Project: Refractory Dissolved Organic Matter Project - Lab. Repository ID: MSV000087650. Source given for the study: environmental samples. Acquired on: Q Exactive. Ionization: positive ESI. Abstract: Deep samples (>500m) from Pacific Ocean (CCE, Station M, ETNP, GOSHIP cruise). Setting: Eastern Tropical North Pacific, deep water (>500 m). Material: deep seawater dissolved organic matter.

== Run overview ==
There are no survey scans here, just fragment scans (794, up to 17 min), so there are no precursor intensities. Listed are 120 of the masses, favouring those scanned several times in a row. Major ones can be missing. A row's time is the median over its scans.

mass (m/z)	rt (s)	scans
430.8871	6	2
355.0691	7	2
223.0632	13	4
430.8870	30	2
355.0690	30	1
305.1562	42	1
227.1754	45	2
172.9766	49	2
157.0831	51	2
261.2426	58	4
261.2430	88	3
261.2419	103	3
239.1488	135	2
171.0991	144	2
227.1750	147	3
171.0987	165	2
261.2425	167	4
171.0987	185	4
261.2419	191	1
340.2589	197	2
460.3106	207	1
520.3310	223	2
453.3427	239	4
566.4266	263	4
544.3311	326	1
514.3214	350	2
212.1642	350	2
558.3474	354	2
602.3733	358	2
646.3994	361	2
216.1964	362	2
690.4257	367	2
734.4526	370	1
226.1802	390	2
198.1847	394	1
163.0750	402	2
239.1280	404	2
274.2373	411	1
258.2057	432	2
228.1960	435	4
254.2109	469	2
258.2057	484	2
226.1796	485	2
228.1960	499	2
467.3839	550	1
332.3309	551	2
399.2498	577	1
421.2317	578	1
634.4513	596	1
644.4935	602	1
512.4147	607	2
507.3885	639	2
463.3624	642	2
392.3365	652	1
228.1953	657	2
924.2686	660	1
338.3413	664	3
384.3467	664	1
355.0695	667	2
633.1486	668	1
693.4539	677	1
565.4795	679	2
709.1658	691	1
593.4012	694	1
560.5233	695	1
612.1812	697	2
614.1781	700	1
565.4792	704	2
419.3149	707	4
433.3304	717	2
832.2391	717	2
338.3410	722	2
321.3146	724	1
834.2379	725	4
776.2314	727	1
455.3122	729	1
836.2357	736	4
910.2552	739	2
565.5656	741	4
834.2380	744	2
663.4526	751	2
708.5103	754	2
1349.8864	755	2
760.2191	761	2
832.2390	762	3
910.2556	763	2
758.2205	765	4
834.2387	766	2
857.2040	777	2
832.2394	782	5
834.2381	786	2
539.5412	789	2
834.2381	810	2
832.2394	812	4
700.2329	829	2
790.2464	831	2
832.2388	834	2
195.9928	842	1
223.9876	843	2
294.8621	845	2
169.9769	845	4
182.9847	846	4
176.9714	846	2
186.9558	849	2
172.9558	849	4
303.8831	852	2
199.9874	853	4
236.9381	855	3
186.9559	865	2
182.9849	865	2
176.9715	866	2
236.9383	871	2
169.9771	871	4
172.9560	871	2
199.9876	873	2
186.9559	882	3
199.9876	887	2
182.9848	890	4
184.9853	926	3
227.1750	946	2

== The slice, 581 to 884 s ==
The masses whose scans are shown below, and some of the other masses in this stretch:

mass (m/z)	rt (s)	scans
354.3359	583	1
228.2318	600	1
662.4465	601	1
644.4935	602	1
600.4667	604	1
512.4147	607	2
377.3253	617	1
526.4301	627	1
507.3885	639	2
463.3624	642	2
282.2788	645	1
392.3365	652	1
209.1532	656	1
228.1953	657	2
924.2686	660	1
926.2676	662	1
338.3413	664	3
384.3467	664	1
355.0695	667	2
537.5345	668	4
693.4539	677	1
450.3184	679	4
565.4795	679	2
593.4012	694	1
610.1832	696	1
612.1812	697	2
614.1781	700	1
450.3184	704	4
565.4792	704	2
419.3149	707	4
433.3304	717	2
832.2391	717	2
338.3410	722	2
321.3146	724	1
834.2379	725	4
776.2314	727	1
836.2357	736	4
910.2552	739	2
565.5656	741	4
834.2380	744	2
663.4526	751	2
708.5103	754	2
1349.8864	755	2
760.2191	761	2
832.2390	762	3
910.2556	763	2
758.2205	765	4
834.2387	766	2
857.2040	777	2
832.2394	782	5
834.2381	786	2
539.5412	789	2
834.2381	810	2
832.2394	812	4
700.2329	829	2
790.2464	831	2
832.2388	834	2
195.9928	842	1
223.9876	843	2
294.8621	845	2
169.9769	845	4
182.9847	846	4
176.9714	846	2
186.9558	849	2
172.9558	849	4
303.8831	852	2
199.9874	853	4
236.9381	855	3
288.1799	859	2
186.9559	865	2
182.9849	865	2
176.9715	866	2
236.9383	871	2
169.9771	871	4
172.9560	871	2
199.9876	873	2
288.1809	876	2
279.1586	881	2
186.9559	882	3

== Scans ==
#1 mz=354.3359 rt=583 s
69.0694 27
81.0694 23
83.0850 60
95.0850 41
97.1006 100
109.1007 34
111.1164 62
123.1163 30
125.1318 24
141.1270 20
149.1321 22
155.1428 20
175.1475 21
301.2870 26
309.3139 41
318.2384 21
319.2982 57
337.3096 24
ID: Composition C22H44NO2+; not identified further. Confidence 0.96.
Fragment ions: 69.0694 C5H9+; 81.0694 C6H9+; 83.0850 C6H11+; 95.0850 C7H11+; 97.1006 C7H13+; 109.1007 C8H13+; 111.1164 C8H15+; 123.1163 C9H15+; 125.1318 C9H17+; 141.1270 C9H17O+; 149.1321 C11H17+; 155.1428 C10H19O+; 175.1475 C13H19+; 301.2870 C22H37+ (loss of 2 H2O + NH3); 309.3139 C21H41O+ (loss of CH3NO); 319.2982 C22H39O+ (loss of H2O + NH3); 337.3096 C22H41O2+ (loss of NH3)

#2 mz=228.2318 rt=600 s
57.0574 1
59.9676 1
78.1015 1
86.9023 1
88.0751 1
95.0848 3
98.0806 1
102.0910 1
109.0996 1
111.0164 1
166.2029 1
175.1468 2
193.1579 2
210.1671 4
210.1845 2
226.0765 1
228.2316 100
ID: Composition C14H30NO+; not identified further. This scan alone may not settle the call.

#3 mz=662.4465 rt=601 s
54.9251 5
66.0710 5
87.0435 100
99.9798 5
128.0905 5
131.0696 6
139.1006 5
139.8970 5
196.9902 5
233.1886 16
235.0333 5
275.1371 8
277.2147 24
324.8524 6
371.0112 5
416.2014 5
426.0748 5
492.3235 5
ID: Fragments with one fitting formula: 131.0696 C6H11O3+, 87.0435 C4H7O2+.

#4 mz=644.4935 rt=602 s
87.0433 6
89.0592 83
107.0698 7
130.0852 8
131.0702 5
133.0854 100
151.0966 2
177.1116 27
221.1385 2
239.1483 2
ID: C32H70NO11+; most likely C32H66O11 as [M+NH4]+. No structure assigned. Confidence 0.87.
Fragment ions: 87.0433 C4H7O2+; 89.0592 C4H9O2+; 107.0698 C4H11O3+; 131.0702 C6H11O3+; 133.0854 C6H13O3+; 177.1116 C8H17O4+
Structure candidates for C32H66O11 [M+NH4]+, most likely first: 0.37 CCCCCCCCCCCCOCCOCCOCCOCCOCCOCCOCCOCCOCCOCCO; 0.06 CC(C)CC(C)CC(CC(C)C)OCCOCCOCCOCCOCCOCCOCCOCCOCCOCCO; 0.04 CCCCCCCCCCC(C)OCCOCCOCCOCCOCCOCCOCCOCCOCCOCCO (in silico); 0.53 not listed

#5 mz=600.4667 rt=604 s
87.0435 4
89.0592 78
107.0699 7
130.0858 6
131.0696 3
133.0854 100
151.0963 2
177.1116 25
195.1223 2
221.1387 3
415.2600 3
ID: Tentatively Polidocanol, CCCCCCCCCCCCOCCOCCOCCOCCOCCOCCOCCOCCOCCO or a related isomer (C30H62O10, [M+NH4]+). Confidence 0.69.
Fragment ions: 87.0435 C4H7O2+; 89.0592 C4H9O2+; 107.0699 C4H11O3+; 133.0854 C6H13O3+; 177.1116 C8H17O4+

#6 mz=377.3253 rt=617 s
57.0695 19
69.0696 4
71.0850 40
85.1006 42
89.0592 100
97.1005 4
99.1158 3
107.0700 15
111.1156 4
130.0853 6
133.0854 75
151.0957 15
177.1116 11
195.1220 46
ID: Tentatively 2-[2-[2-(2-tridecoxyethoxy)ethoxy]ethoxy]ethanol, CCCCCCCCCCCCCOCCOCCOCCOCCO or a related isomer (C21H44O5, [M+H]+). Confidence 0.58. Likely class: Organooxygen compounds.
Fragment ions: 57.0695 C4H9+; 71.0850 C5H11+; 85.1006 C6H13+; 107.0700 C4H11O3+; 151.0957 C6H15O4+; 195.1220 C8H19O5+

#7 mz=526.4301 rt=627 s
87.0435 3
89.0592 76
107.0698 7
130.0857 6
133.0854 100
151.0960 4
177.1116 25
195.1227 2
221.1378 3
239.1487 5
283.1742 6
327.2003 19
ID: C27H60NO8+; most likely C27H56O8 as [M+NH4]+. No structure assigned. Confidence 0.99. Likely class: Organooxygen compounds.
Fragment ions: 107.0698 C4H11O3+; 239.1487 C10H23O6+; 283.1742 C12H27O7+; 327.2003 C14H31O8+
Structure candidates for C27H56O8 [M+NH4]+, most likely first: 0.19 CCCCCCCCCCCCCOCCOCCOCCOCCOCCOCCOCCO; 0.10 CCCCCCCCCCCC(C)OCCOCCOCCOCCOCCOCCOCCO (in silico); 0.71 not listed

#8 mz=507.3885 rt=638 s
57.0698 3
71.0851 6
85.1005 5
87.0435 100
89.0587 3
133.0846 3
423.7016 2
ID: Tentatively CCCCCCCCCCCCCOCCOCCOCCOCCOCCOCCOC(C)=O or a related isomer (C27H54O8, [M+H]+). Confidence 0.60.
Fragment ions: 71.0851 C5H11+; 85.1005 C6H13+; 87.0435 C4H7O2+

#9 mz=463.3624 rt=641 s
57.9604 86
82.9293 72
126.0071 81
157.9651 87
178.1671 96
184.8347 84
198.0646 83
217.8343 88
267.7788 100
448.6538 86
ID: Ion formula probably C25H51O7+. This scan alone may not settle the call.

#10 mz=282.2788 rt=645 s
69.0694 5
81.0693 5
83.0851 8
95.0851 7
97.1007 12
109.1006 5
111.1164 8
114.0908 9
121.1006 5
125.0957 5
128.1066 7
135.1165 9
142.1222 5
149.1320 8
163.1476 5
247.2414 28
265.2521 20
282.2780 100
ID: A weak lead: FA 18:1 amide, C18H35NO, [M+H]+. Confidence 0.51.
Fragment ions: 69.0694 C5H9+; 81.0693 C6H9+; 83.0851 C6H11+; 95.0851 C7H11+; 97.1007 C7H13+; 109.1006 C8H13+; 111.1164 C8H15+; 114.0908 C6H12NO+; 121.1006 C9H13+; 125.0957 C8H13O+; 128.1066 C7H14NO+; 135.1165 C10H15+; 142.1222 C8H16NO+; 149.1320 C11H17+; 247.2414 C18H31+ (loss of H2O + NH3); 265.2521 C18H33O+ (loss of NH3); 282.2780 C18H36NO+ (precursor)

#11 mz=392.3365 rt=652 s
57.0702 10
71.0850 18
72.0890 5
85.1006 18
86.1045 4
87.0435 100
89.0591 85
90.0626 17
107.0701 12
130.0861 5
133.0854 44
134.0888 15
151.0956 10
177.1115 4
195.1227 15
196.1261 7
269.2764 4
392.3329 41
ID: Tentatively 2-[2-(2-tridecoxyethoxy)ethoxy]ethyl acetate, CCCCCCCCCCCCCOCCOCCOCCOC(C)=O or a related isomer (C21H42O5, [M+NH4]+). This scan alone may not settle the call. Confidence 0.56.
Fragment ions: 57.0702 C4H9+; 71.0850 C5H11+; 85.1006 C6H13+; 87.0435 C4H7O2+; 107.0701 C4H11O3+; 151.0956 C6H15O4+; 195.1227 C8H19O5+; 392.3329 C21H46NO5+ (precursor)

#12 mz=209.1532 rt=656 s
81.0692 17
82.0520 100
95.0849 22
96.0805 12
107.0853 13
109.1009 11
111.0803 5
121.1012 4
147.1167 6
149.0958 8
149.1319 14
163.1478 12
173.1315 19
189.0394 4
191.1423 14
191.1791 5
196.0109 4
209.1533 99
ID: Composition C13H21O2+; not identified further. Confidence 1.00.
Fragment ions: 81.0692 C6H9+; 95.0849 C7H11+; 107.0853 C8H11+; 109.1009 C8H13+; 111.0803 C7H11O+ (loss of C6H10O); 147.1167 C11H15+ (loss of C2H6O2); 149.0958 C10H13O+ (loss of C3H8O); 149.1319 C11H17+ (loss of C2H4O2); 163.1478 C12H19+ (loss of CH2O2); 173.1315 C13H17+ (loss of 2 H2O); 191.1423 C13H19O+ (loss of H2O); 209.1533 C13H21O2+ (precursor)

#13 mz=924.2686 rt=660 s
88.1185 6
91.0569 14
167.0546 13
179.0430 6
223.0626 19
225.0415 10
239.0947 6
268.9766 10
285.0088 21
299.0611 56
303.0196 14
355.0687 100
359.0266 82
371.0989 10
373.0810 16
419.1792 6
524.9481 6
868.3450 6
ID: Reads as siloxane background ion. Confidence 0.95.

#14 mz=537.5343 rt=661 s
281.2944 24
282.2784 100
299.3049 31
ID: Likely N-[2-(hexadecanoylamino)ethyl]hexadecanamide, CCCCCCCCCCCCCCCC(=O)NCCNC(=O)CCCCCCCCCCCCCCC or a close isomer (C34H68N2O2, [M+H]+). Confidence 0.73.
Fragment ions: 281.2944 C18H37N2+; 282.2784 C18H36NO+; 299.3049 C18H39N2O+

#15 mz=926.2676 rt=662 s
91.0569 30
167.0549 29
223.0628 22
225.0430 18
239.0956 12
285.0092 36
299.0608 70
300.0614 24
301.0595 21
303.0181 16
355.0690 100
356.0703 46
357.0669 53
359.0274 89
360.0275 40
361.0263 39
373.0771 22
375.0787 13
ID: Reads as siloxane background ion. Confidence 0.95.

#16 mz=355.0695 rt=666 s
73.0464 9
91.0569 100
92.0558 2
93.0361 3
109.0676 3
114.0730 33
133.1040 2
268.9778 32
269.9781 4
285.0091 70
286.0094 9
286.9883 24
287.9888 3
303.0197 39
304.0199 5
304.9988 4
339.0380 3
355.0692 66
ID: Reads as siloxane background ion. Confidence 0.95.

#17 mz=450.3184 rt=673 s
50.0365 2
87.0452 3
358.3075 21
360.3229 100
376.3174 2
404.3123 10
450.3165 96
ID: Formula candidates: C24H45NNaO5+ 0.20.

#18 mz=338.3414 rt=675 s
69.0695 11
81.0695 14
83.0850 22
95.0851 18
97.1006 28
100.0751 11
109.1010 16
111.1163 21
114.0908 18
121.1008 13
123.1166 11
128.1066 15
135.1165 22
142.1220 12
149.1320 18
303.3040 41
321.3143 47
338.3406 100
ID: C22H44NO+; most likely C22H43NO as [M+H]+. No structure assigned. Confidence 0.99.
Fragment ions: 69.0695 C5H9+; 81.0695 C6H9+; 83.0850 C6H11+; 95.0851 C7H11+; 97.1006 C7H13+; 100.0751 C5H10NO+; 109.1010 C8H13+; 111.1163 C8H15+; 114.0908 C6H12NO+; 121.1008 C9H13+; 123.1166 C9H15+; 128.1066 C7H14NO+; 135.1165 C10H15+; 142.1220 C8H16NO+; 149.1320 C11H17+; 303.3040 C22H39+ (loss of H2O + NH3); 321.3143 C22H41O+ (loss of NH3); 338.3406 C22H44NO+ (precursor)

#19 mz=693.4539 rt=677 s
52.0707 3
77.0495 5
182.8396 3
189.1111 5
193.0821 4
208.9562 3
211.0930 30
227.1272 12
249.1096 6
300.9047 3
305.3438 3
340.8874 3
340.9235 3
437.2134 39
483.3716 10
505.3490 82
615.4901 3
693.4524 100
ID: Ion formula probably C37H66NaO10+.
Fragment ions: 189.1111 C9H17O4+; 193.0821 C9H14NaO3+; 211.0930 C9H16NaO4+; 227.1272 C12H19O4+; 249.1096 C12H18NaO4+; 437.2134 C21H34NaO8+; 693.4524 C37H66NaO10+ (precursor)

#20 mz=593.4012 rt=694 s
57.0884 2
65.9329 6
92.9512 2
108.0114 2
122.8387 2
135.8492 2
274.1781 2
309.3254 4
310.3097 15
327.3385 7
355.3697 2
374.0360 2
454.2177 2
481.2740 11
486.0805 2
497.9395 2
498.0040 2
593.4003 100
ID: Composition C32H58NaO8+; not identified further. This scan alone may not settle the call.

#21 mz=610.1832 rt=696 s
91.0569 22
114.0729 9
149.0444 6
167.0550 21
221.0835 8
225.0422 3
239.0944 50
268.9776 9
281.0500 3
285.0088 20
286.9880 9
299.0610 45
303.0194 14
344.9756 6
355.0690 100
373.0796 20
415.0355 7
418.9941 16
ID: Reads as siloxane background ion. Confidence 0.95.

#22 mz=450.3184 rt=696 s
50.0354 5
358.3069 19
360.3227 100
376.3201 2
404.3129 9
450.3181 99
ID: Formula candidates: C24H45NNaO5+ 0.21.

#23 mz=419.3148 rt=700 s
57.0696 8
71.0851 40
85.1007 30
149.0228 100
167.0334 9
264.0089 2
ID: Best formula C26H42O4 as [M+H]+; not identified further.
Fragment ions: 57.0696 C4H9+; 71.0851 C5H11+; 85.1007 C6H13+; 149.0228 C8H5O3+; 167.0334 C8H7O4+

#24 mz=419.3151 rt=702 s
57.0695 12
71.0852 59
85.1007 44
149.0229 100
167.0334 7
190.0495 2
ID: Level 4: C26H43O4+.
Fragment ions: 57.0695 C4H9+; 71.0852 C5H11+; 85.1007 C6H13+; 149.0229 C8H5O3+; 167.0334 C8H7O4+

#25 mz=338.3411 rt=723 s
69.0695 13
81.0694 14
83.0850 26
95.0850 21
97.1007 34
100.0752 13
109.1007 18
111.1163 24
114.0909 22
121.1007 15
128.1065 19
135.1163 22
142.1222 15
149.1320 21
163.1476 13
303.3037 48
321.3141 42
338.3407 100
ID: C22H44NO+; most likely C22H43NO as [M+H]+. No structure assigned. Confidence 0.99. Likely class: Fatty Acyls.
Fragment ions: 69.0695 C5H9+; 81.0694 C6H9+; 83.0850 C6H11+; 95.0850 C7H11+; 97.1007 C7H13+; 100.0752 C5H10NO+; 109.1007 C8H13+; 111.1163 C8H15+; 114.0909 C6H12NO+; 121.1007 C9H13+; 128.1065 C7H14NO+; 135.1163 C10H15+; 142.1222 C8H16NO+; 149.1320 C11H17+; 163.1476 C12H19+; 303.3037 C22H39+ (loss of H2O + NH3); 321.3141 C22H41O+ (loss of NH3); 338.3407 C22H44NO+ (precursor)

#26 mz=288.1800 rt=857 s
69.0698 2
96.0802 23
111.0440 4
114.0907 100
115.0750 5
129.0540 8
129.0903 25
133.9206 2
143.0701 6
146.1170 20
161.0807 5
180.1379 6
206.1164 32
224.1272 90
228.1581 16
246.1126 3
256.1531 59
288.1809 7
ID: C14H26NO5+; most likely C14H25NO5 as [M+H]+. No structure assigned. Confidence 1.00.
Fragment ions: 96.0802 C6H10N+; 114.0907 C6H12NO+; 115.0750 C6H11O2+; 129.0540 C6H9O3+; 129.0903 C7H13O2+; 143.0701 C7H11O3+; 146.1170 C7H16NO2+; 161.0807 C7H13O4+; 180.1379 C11H18NO+; 206.1164 C12H16NO2+; 224.1272 C12H18NO3+; 228.1581 C12H22NO3+ (loss of C2H4O2); 256.1531 C13H22NO4+ (loss of CH4O); 288.1809 C14H26NO5+ (precursor)
Structure candidates for C14H25NO5 [M+H]+, most likely first: 0.10 COC(=O)CCCCCNC(=O)CCCCCC(=O)O (in silico); 0.05 COC(=O)CCCCCNC(=O)CCCCC(=O)OC (in silico); 0.85 not listed

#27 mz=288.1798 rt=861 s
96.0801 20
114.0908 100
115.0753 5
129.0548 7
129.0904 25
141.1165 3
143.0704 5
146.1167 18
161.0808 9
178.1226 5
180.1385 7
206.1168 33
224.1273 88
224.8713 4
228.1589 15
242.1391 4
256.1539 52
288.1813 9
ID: C14H26NO5+; most likely C14H25NO5 as [M+H]+. No structure assigned. Confidence 1.00. Likely class: Fatty Acyls.
Fragment ions: 96.0801 C6H10N+; 114.0908 C6H12NO+; 115.0753 C6H11O2+; 129.0548 C6H9O3+; 129.0904 C7H13O2+; 143.0704 C7H11O3+; 146.1167 C7H16NO2+; 161.0808 C7H13O4+; 178.1226 C11H16NO+; 180.1385 C11H18NO+; 206.1168 C12H16NO2+; 224.1273 C12H18NO3+; 228.1589 C12H22NO3+ (loss of C2H4O2); 256.1539 C13H22NO4+ (loss of CH4O); 288.1813 C14H26NO5+ (precursor)
Structure candidates for C14H25NO5 [M+H]+, most likely first: 0.10 COC(=O)CCCCCNC(=O)CCCCCC(=O)O (in silico); 0.05 COC(=O)CCCCCNC(=O)CCCCC(=O)OC (in silico); 0.85 not listed

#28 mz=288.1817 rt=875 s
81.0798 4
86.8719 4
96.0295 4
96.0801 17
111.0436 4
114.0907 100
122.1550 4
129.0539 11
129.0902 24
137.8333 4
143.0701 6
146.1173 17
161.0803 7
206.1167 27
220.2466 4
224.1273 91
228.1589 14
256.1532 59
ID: C14H26NO5+; most likely C14H25NO5 as [M+H]+. No structure assigned. Confidence 0.99.
Fragment ions: 96.0801 C6H10N+; 111.0436 C6H7O2+; 114.0907 C6H12NO+; 129.0539 C6H9O3+; 129.0902 C7H13O2+; 143.0701 C7H11O3+; 146.1173 C7H16NO2+; 161.0803 C7H13O4+; 206.1167 C12H16NO2+; 224.1273 C12H18NO3+; 228.1589 C12H22NO3+ (loss of C2H4O2); 256.1532 C13H22NO4+ (loss of CH4O)
Structure candidates for C14H25NO5 [M+H]+, most likely first: 0.10 COC(=O)CCCCCNC(=O)CCCCCC(=O)O (in silico); 0.05 COC(=O)CCCCCNC(=O)CCCCC(=O)OC (in silico); 0.85 not listed

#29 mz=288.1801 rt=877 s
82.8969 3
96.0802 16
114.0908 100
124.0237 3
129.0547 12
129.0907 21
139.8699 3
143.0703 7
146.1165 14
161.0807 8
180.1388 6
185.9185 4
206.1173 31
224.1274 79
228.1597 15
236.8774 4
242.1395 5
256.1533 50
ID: C14H26NO5+; most likely C14H25NO5 as [M+H]+. No structure assigned. Confidence 0.99.
Fragment ions: 96.0802 C6H10N+; 114.0908 C6H12NO+; 129.0547 C6H9O3+; 129.0907 C7H13O2+; 143.0703 C7H11O3+; 146.1165 C7H16NO2+; 161.0807 C7H13O4+; 206.1173 C12H16NO2+; 224.1274 C12H18NO3+; 256.1533 C13H22NO4+ (loss of CH4O)
Structure candidates for C14H25NO5 [M+H]+, most likely first: 0.10 COC(=O)CCCCCNC(=O)CCCCCC(=O)O (in silico); 0.05 COC(=O)CCCCCNC(=O)CCCCC(=O)OC (in silico); 0.85 not listed

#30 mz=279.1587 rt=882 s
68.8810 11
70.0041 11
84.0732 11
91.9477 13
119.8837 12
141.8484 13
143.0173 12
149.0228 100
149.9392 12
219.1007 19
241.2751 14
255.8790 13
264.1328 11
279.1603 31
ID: Composition C16H23O4+; not identified further. Confidence 0.95.
Fragment ions: 149.0228 C8H5O3+; 219.1007 C13H15O3+ (loss of C3H8O); 279.1603 C16H23O4+ (precursor)
Structure candidates for C16H22O4 [M+H]+, most likely first: 0.15 Octyl hydrogen phthalate, CCCCCCCCOC(=O)c1ccccc1C(=O)O; 0.06 Diisobutyl phthalate, CC(C)COC(=O)c1ccccc1C(=O)OCC(C)C; 0.05 Dibutyl phthalate, CCCCOC(=O)c1ccccc1C(=O)OCCCC; 0.04 2-Methyl butyl propyl phthalate, CCCOC(=O)c1ccccc1C(=O)OCC(C)CC; 0.70 not listed

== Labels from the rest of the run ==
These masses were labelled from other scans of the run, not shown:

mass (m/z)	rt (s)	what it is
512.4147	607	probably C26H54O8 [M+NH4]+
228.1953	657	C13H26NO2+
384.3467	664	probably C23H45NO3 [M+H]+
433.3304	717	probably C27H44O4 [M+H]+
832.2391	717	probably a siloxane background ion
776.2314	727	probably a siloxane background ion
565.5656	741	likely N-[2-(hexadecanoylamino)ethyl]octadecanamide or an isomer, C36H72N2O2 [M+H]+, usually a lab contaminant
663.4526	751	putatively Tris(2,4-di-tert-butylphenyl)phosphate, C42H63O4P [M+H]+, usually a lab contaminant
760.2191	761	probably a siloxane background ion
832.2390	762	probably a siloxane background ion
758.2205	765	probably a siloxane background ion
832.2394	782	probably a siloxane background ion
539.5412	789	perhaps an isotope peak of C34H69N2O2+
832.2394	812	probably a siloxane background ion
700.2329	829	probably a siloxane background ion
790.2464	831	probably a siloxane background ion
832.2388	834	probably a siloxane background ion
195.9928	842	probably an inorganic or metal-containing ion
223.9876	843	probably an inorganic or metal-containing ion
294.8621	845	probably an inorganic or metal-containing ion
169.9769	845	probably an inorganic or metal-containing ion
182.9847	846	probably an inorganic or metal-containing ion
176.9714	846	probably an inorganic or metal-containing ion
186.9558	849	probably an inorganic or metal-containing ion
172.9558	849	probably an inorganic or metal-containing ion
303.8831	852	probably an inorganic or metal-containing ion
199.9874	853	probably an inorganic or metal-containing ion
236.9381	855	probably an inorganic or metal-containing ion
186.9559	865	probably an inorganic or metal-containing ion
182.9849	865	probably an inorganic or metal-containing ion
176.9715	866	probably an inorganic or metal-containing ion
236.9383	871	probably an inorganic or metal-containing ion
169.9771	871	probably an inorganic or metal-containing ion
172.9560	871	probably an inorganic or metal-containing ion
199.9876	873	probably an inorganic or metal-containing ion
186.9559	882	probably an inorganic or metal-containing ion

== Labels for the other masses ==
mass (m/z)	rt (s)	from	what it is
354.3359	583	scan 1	C22H44NO2+
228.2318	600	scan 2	probably C14H30NO+
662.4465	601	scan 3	unknown
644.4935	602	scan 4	probably C32H66O11 [M+NH4]+
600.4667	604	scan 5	tentatively Polidocanol or an isomer, C30H62O10 [M+NH4]+, usually a lab contaminant
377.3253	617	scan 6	tentatively 2-[2-[2-(2-tridecoxyethoxy)ethoxy]ethoxy]ethanol or an isomer, C21H44O5 [M+H]+, usually a lab contaminant
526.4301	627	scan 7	probably C27H56O8 [M+NH4]+
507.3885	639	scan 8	tentatively CCCCCCCCCCCCCOCCOCCOCCOCCOCCOCCOC(C)=O or an isomer, C27H54O8 [M+H]+, usually a lab contaminant
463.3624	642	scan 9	tentatively C25H51O7+
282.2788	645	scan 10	tentatively FA 18:1 amide, C18H35NO [M+H]+, usually a lab contaminant
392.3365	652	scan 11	tentatively 2-[2-(2-tridecoxyethoxy)ethoxy]ethyl acetate or an isomer, C21H42O5 [M+NH4]+, usually a lab contaminant
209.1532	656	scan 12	C13H21O2+
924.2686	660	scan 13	probably a siloxane background ion
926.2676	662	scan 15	probably a siloxane background ion
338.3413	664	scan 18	probably C22H43NO [M+H]+
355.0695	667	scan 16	probably a siloxane background ion
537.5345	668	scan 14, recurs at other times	likely N-[2-(hexadecanoylamino)ethyl]hexadecanamide or an isomer, C34H68N2O2 [M+H]+, usually a lab contaminant (perhaps background, or a peak's tail)
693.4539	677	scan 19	tentatively C37H66NaO10+
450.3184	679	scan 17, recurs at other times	unknown (perhaps background, or a peak's tail)
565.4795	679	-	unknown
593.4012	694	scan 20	probably C32H58NaO8+
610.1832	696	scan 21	probably a siloxane background ion
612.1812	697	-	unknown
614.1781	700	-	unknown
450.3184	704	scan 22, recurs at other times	unknown (perhaps background, or a peak's tail)
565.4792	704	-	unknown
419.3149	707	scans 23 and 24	probably C26H42O4 [M+H]+
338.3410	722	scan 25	probably C22H43NO [M+H]+
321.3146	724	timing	probably [M+H-NH3]+ of the molecule that gives 338.3410 (C22H43NO)
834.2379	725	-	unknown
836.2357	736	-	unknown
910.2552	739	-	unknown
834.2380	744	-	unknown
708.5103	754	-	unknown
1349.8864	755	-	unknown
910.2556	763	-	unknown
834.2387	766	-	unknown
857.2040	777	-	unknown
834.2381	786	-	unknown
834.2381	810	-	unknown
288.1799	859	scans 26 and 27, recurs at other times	probably C14H25NO5 [M+H]+ (perhaps background, or a peak's tail)
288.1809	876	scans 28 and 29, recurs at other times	probably C14H25NO5 [M+H]+ (perhaps background, or a peak's tail)
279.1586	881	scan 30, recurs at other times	C16H23O4+ (perhaps background, or a peak's tail)

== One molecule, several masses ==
- At 722 s, 2 masses probably come from one molecule, C22H43NO: 338.3410 [M+H]+ and 321.3146 [M+H-NH3]+.